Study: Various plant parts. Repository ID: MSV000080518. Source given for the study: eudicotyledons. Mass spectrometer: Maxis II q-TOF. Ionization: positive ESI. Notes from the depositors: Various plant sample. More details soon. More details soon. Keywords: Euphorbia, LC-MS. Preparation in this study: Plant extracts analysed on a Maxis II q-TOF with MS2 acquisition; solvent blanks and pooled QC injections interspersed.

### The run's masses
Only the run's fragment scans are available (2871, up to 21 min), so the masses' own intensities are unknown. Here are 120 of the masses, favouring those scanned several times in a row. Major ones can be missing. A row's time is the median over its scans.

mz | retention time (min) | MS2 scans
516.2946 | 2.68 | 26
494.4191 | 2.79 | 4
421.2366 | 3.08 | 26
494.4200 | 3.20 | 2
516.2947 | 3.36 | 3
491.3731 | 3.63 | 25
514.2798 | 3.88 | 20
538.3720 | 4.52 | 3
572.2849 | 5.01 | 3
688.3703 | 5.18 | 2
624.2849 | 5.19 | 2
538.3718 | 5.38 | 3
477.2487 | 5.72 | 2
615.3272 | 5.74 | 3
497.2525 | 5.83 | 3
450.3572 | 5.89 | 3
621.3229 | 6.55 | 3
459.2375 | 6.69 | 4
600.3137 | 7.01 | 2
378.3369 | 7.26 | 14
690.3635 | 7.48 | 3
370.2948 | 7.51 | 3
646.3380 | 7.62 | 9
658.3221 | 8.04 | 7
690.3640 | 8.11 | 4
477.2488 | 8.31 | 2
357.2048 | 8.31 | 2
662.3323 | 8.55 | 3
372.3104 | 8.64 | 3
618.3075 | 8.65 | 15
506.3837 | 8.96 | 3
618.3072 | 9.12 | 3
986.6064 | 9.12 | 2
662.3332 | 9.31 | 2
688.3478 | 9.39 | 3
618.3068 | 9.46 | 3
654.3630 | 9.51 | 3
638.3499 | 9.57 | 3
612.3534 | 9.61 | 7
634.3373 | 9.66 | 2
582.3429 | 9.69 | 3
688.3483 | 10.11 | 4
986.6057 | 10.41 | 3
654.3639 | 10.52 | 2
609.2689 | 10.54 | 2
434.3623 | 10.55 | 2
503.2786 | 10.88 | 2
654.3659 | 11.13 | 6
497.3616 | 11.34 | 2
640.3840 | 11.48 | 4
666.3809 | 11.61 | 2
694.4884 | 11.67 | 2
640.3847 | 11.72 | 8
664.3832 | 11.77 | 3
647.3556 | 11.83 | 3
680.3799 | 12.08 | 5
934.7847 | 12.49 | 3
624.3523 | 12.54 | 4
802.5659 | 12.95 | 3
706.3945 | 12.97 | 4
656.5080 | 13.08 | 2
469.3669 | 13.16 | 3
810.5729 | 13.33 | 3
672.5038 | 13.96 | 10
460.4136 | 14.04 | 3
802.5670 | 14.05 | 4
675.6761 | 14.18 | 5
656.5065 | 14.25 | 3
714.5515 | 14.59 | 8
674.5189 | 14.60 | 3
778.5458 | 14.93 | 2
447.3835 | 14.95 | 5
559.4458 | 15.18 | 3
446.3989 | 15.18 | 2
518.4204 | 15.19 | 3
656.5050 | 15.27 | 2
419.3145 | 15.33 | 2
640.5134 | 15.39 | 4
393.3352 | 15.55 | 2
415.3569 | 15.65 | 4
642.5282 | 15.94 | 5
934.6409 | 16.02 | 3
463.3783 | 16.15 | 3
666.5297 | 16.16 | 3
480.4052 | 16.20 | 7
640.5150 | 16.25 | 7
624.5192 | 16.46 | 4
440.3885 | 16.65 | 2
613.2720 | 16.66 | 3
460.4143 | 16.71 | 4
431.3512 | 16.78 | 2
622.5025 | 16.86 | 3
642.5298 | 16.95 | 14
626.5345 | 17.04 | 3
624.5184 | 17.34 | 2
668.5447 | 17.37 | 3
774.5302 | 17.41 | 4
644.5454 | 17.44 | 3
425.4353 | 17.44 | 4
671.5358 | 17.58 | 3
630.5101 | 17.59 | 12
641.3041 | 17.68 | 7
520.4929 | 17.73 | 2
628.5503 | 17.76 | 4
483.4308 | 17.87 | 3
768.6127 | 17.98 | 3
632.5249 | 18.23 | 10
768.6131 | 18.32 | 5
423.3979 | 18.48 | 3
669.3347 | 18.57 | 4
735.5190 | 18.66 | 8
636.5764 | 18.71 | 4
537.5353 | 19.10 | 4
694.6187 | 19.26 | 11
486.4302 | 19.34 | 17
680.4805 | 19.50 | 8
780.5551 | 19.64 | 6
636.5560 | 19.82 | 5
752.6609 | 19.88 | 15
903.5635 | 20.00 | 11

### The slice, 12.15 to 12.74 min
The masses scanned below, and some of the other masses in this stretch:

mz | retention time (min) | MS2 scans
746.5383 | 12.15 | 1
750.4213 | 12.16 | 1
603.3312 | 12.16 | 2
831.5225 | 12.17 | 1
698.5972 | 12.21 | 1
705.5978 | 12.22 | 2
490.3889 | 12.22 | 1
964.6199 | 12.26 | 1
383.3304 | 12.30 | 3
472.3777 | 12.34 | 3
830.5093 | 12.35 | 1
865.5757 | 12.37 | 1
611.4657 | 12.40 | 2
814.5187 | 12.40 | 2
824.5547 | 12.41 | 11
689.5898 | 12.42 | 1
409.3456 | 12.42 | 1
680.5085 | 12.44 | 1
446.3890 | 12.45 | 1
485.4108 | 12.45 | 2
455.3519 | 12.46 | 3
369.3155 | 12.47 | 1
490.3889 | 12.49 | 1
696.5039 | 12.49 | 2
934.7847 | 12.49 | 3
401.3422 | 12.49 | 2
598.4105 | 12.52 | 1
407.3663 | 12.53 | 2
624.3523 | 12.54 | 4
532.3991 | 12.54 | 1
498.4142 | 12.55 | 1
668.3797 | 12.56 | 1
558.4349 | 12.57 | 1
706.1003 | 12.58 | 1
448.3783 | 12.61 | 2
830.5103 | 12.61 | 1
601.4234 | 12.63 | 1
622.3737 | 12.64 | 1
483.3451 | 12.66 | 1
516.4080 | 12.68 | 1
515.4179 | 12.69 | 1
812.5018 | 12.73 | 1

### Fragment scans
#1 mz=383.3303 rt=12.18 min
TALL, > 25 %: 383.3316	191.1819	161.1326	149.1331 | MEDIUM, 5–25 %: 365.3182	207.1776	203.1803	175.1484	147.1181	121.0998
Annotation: Ion formula probably C27H43O+. This scan alone may not settle the call.

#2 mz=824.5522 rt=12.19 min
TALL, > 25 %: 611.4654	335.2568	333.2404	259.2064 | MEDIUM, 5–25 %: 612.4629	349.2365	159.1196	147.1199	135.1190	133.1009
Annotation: No confident formula. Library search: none.

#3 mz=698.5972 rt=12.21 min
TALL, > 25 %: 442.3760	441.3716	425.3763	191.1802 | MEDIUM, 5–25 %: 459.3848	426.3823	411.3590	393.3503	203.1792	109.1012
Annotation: By mass alone: 109.1012 C8H13+. No confident formula. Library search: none.

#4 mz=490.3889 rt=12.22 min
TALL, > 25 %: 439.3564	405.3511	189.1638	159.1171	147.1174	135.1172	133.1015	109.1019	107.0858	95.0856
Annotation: C30H52NO4+; most likely C30H48O4 as [M+NH4]+. No structure assigned. (p = 0.73). Likely class: Prenol lipids.
Fragment ions: m/z 95.0856 C7H11+ | m/z 107.0858 C8H11+ | m/z 135.1172 C10H15+ | m/z 159.1171 C12H15+ | m/z 189.1638 C14H21+

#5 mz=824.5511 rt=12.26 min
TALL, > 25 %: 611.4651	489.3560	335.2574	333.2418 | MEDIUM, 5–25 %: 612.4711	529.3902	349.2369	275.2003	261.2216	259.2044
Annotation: No confident formula. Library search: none.

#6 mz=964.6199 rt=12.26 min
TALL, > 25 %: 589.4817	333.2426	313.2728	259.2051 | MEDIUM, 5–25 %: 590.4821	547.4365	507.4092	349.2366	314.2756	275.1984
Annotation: No confident formula. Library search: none.

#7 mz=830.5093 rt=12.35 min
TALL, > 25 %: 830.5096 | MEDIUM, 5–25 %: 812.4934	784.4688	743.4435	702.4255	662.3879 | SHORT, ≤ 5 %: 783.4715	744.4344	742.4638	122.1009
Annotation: Mass differences fit C2H6O to 784.4688. No confident formula. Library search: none.

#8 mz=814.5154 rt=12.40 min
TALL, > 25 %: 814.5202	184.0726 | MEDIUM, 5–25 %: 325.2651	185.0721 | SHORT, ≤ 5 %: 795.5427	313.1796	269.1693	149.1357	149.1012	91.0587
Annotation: Ion formula probably C43H77NO11P+. This scan alone may not settle the call. (p = 0.76).
Fragment ions: m/z 184.0726 C5H15NO4P+ | m/z 814.5202 precursor

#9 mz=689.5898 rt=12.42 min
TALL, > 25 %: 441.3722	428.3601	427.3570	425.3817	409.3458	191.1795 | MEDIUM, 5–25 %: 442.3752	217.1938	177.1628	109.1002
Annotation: Ion formula probably C47H77O3+. (p = 0.56).
Fragment ions: m/z 109.1002 C8H13+ | m/z 177.1628 C13H21+ | m/z 191.1795 C14H23+ | m/z 217.1938 C16H25+ | m/z 409.3458 C29H45O+ | m/z 427.3570 C29H47O2+ | m/z 441.3722 C30H49O2+

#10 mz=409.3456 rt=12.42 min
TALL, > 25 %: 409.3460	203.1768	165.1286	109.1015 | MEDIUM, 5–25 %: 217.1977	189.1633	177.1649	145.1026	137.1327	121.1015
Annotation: Ion formula probably C29H45O+.

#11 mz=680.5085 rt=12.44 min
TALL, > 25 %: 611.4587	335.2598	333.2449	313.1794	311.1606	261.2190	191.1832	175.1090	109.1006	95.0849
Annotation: By mass alone: 109.1006 C8H13+, 95.0849 C7H11+. No confident formula. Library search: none.

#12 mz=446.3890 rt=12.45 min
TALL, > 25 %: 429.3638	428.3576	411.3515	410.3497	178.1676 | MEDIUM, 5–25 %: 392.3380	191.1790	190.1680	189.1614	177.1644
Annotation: Mass differences fit H2O + NH3 to 411.3515. No confident formula. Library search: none.

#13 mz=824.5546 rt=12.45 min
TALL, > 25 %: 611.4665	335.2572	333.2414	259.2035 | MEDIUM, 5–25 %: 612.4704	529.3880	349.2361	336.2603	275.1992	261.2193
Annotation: No confident formula. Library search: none.

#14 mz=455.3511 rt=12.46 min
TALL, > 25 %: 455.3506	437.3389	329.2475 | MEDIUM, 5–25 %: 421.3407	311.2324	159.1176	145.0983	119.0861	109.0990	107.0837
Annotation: The ion is C30H47O3+. This scan alone may not settle the call.

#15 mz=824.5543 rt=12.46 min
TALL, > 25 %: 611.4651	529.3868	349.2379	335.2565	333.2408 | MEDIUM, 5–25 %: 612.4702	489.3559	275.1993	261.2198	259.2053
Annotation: No confident formula. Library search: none.

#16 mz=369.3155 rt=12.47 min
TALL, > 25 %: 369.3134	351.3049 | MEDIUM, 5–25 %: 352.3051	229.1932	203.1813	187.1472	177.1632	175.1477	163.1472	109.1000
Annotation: The ion is C26H41O+. (p = 1.00).
Fragment ions: m/z 109.1000 C8H13+ | m/z 163.1472 C12H19+ | m/z 175.1477 C13H19+ | m/z 177.1632 C13H21+ | m/z 187.1472 C14H19+ | m/z 229.1932 C17H25+ | m/z 351.3049 C26H39+ | m/z 369.3134 precursor

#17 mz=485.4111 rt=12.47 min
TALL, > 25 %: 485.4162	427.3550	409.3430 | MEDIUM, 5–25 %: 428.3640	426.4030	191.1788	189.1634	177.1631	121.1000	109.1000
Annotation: By mass alone: 109.1000 C8H13+. Formula candidates: C31H53N2O2+ 0.18. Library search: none.

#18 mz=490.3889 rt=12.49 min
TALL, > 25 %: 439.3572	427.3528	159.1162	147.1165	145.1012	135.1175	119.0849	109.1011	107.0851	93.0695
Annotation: C30H52NO4+; most likely C30H48O4 as [M+NH4]+. No structure assigned. (p = 0.72). Likely class: Prenol lipids.
Fragment ions: m/z 93.0695 C7H9+ | m/z 107.0851 C8H11+ | m/z 109.1011 C8H13+ | m/z 119.0849 C9H11+ | m/z 145.1012 C11H13+ | m/z 147.1165 C11H15+ | m/z 159.1162 C12H15+ | m/z 427.3528 C29H47O2+

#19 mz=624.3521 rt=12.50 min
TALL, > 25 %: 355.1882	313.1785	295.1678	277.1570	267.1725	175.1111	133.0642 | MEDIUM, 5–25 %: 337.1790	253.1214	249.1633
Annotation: Formula candidates: C36H50NO8+ 0.25. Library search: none.

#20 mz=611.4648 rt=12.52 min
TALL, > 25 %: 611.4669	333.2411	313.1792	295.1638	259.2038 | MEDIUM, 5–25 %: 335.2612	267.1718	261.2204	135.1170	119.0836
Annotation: Ion formula probably C39H63O5+.

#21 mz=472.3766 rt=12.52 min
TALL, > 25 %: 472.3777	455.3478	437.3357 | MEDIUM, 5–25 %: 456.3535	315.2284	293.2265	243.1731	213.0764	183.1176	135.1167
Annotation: Ion formula probably C30H50NO3+. (p = 0.83).
Fragment ions: m/z 135.1167 C10H15+ | m/z 243.1731 C17H23O+ | m/z 455.3478 C30H47O3+ | m/z 472.3777 precursor

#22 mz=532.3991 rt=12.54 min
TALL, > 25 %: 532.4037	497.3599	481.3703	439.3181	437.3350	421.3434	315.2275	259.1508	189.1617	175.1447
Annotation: Ion formula probably C32H54NO5+. This scan alone may not settle the call.

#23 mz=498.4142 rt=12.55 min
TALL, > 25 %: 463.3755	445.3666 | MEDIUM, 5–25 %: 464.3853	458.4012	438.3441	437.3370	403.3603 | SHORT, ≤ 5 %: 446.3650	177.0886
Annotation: C29H56NO5+; most likely C29H52O5 as [M+NH4]+. No structure assigned. (p = 0.92).
Fragment ions: m/z 445.3666 C29H49O3+ | m/z 463.3755 C29H51O4+ | m/z 464.3853 C29H52O4+•
Chance of each structure for C29H52O5 [M+NH4]+: CCCCCCCCCCCCC(O)CC1OC2OC3(C)CCC4C(C)CCC(C1C)C24OO3: 0.10 | something else: 0.90

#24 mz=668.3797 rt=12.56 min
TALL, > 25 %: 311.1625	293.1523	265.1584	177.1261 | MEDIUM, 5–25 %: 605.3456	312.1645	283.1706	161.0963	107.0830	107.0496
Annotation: By mass alone: 107.0496 C7H7O+. No confident formula. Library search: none.

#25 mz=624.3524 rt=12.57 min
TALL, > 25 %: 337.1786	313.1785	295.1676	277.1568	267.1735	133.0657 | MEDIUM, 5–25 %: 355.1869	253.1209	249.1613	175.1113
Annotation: No confident formula. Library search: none.

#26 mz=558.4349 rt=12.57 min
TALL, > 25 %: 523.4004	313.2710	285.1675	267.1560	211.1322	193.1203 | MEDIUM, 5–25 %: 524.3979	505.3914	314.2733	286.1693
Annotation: Ion formula probably C31H60NO7+.
Fragment ions: m/z 211.1322 C12H19O3+ | m/z 285.1675 C15H25O5+ | m/z 313.2710 C19H37O3+ | m/z 523.4004 C31H55O6+

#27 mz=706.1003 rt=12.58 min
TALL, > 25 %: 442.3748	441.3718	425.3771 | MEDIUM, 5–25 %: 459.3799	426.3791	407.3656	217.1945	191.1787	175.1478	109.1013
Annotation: By mass alone: 109.1013 C8H13+. No confident formula. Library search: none.

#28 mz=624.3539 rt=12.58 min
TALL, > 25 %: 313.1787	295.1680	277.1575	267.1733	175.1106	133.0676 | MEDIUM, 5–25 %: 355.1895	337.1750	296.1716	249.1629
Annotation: No confident formula. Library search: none.

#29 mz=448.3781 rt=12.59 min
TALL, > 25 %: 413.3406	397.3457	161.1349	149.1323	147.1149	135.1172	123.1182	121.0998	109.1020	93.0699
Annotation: The ion is C28H50NO3+.

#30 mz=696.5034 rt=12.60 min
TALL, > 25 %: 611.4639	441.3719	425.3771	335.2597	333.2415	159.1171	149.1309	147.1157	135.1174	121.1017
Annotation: By mass alone: 159.1171 C12H15+, 147.1157 C11H15+. No confident formula. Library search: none.

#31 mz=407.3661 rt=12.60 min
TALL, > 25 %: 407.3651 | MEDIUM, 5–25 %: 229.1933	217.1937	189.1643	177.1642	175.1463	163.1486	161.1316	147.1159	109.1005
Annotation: The ion is C30H47+. (p = 0.96).
Fragment ions: m/z 109.1005 C8H13+ | m/z 147.1159 C11H15+ | m/z 161.1316 C12H17+ | m/z 163.1486 C12H19+ | m/z 177.1642 C13H21+ | m/z 189.1643 C14H21+ | m/z 217.1937 C16H25+ | m/z 229.1933 C17H25+ | m/z 407.3651 precursor
Chance of each structure for C30H50O2 [M+H-2H2O]+: Betulin, C=C(C)C1CCC2(CO)CCC3(C)C(CCC4C5(C)CCC(O)C(C)(C)C5CCC43C)C12: 0.13 | something else: 0.87

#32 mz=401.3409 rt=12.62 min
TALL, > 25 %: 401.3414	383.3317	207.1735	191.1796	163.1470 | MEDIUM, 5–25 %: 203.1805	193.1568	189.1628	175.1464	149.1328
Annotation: C27H45O2+; most likely C27H44O2 as [M+H]+. No structure assigned. (p = 0.79).
Fragment ions: m/z 149.1328 C11H17+ | m/z 163.1470 C12H19+ | m/z 175.1464 C13H19+ | m/z 189.1628 C14H21+ | m/z 191.1796 C14H23+ | m/z 193.1568 C13H21O+ | m/z 207.1735 C14H23O+ | m/z 383.3317 C27H43O+ | m/z 401.3414 precursor
Chance of each structure for C27H44O2 [M+H]+: CC1(C)C(O)CCC2(C)C1CCC1(C)C2CCC2C1(C)CCC1(C)CCC3OC321: 0.10 | CC12CCC(=O)C1C1CCC3C4(C)CCC(O)C(C)(C)C4CCC3(C)C1(C)CC2: 0.09 | something else: 0.81

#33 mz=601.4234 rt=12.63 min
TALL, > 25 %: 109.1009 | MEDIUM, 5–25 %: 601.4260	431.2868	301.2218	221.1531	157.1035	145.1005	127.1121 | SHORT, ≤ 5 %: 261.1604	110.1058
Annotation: The ion is C40H57O4+. (p = 1.00).
Fragment ions: m/z 109.1009 C8H13+ | m/z 127.1121 C8H15O+ | m/z 145.1005 C11H13+ | m/z 221.1531 C14H21O2+ | m/z 601.4260 precursor

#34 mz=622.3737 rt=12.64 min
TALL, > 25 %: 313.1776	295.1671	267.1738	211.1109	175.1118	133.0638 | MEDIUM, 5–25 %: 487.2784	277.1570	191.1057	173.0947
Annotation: Ion formula probably C37H52NO7+. (p = 0.59).
Fragment ions: m/z 133.0638 C9H9O+ | m/z 173.0947 C12H13O+ | m/z 175.1118 C12H15O+ | m/z 191.1057 C12H15O2+ | m/z 211.1109 C15H15O+ | m/z 267.1738 C19H23O+ | m/z 277.1570 C20H21O+ | m/z 295.1671 C20H23O2+ | m/z 313.1776 C20H25O3+

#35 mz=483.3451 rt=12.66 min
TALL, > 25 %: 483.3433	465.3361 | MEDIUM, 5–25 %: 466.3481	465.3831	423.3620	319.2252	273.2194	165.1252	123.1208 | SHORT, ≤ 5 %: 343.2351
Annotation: Ion formula probably C31H47O4+. This scan alone may not settle the call. (p = 0.89).
Fragment ions: m/z 273.2194 C19H29O+ | m/z 319.2252 C20H31O3+ | m/z 465.3361 C31H45O3+ | m/z 483.3433 precursor

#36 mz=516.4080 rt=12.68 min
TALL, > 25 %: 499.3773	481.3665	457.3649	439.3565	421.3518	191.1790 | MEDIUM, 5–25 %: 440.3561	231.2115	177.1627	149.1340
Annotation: Formula candidates: C29H58NO4S+ 0.15. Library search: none.

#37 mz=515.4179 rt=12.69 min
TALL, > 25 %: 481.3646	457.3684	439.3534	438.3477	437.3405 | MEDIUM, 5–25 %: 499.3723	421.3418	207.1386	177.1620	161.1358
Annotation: Formula candidates: C32H55N2O3+ 0.15. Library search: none.

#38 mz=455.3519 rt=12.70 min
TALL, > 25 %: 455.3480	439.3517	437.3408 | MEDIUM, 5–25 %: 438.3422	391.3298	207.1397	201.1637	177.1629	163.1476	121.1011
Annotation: The ion is C30H47O3+. This scan alone may not settle the call.

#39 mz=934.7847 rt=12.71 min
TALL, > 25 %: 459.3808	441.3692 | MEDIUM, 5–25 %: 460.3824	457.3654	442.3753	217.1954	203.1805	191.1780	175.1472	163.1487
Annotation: No confident formula. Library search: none.

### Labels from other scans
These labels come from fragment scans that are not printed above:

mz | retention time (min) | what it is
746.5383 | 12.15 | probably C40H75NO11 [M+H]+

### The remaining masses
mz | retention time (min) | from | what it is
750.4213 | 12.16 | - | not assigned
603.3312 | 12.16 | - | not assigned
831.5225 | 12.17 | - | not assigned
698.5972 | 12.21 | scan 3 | not assigned
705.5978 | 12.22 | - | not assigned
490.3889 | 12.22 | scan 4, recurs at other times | probably C30H48O4 [M+NH4]+ (perhaps background, or a peak's tail)
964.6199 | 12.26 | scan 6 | not assigned
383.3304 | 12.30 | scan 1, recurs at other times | tentatively C27H43O+ (perhaps background, or a peak's tail)
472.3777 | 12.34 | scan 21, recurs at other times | tentatively C30H50NO3+ (perhaps background, or a peak's tail)
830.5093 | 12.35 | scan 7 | not assigned
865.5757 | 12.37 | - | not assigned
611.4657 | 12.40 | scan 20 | tentatively C39H63O5+
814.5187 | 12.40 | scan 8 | tentatively C43H77NO11P+
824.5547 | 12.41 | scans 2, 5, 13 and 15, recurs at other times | not assigned (perhaps background, or a peak's tail)
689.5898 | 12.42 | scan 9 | tentatively C47H77O3+
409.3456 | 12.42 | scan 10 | tentatively C29H45O+
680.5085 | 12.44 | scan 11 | not assigned
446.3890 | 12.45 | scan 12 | not assigned
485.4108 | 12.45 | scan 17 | not assigned
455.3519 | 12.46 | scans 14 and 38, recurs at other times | probably C30H47O3+ (perhaps background, or a peak's tail)
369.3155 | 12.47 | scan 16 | C26H41O+
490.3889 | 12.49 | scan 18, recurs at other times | probably C30H48O4 [M+NH4]+ (perhaps background, or a peak's tail)
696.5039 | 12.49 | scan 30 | not assigned
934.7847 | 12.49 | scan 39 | not assigned
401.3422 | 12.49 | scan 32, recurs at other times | probably C27H44O2 [M+H]+ (perhaps background, or a peak's tail)
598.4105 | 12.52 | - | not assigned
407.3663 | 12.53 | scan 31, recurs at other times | C30H47+ (perhaps background, or a peak's tail)
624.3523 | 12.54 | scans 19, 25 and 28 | not assigned
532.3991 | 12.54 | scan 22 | tentatively C32H54NO5+
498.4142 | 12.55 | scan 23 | probably C29H52O5 [M+NH4]+
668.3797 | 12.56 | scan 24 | not assigned
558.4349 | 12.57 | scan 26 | tentatively C31H60NO7+
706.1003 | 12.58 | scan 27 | not assigned
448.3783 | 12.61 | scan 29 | probably C28H50NO3+
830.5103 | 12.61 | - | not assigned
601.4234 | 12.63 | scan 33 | C40H57O4+
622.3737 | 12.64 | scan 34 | tentatively C37H52NO7+
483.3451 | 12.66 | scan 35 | tentatively C31H47O4+
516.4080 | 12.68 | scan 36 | not assigned
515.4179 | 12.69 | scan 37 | not assigned
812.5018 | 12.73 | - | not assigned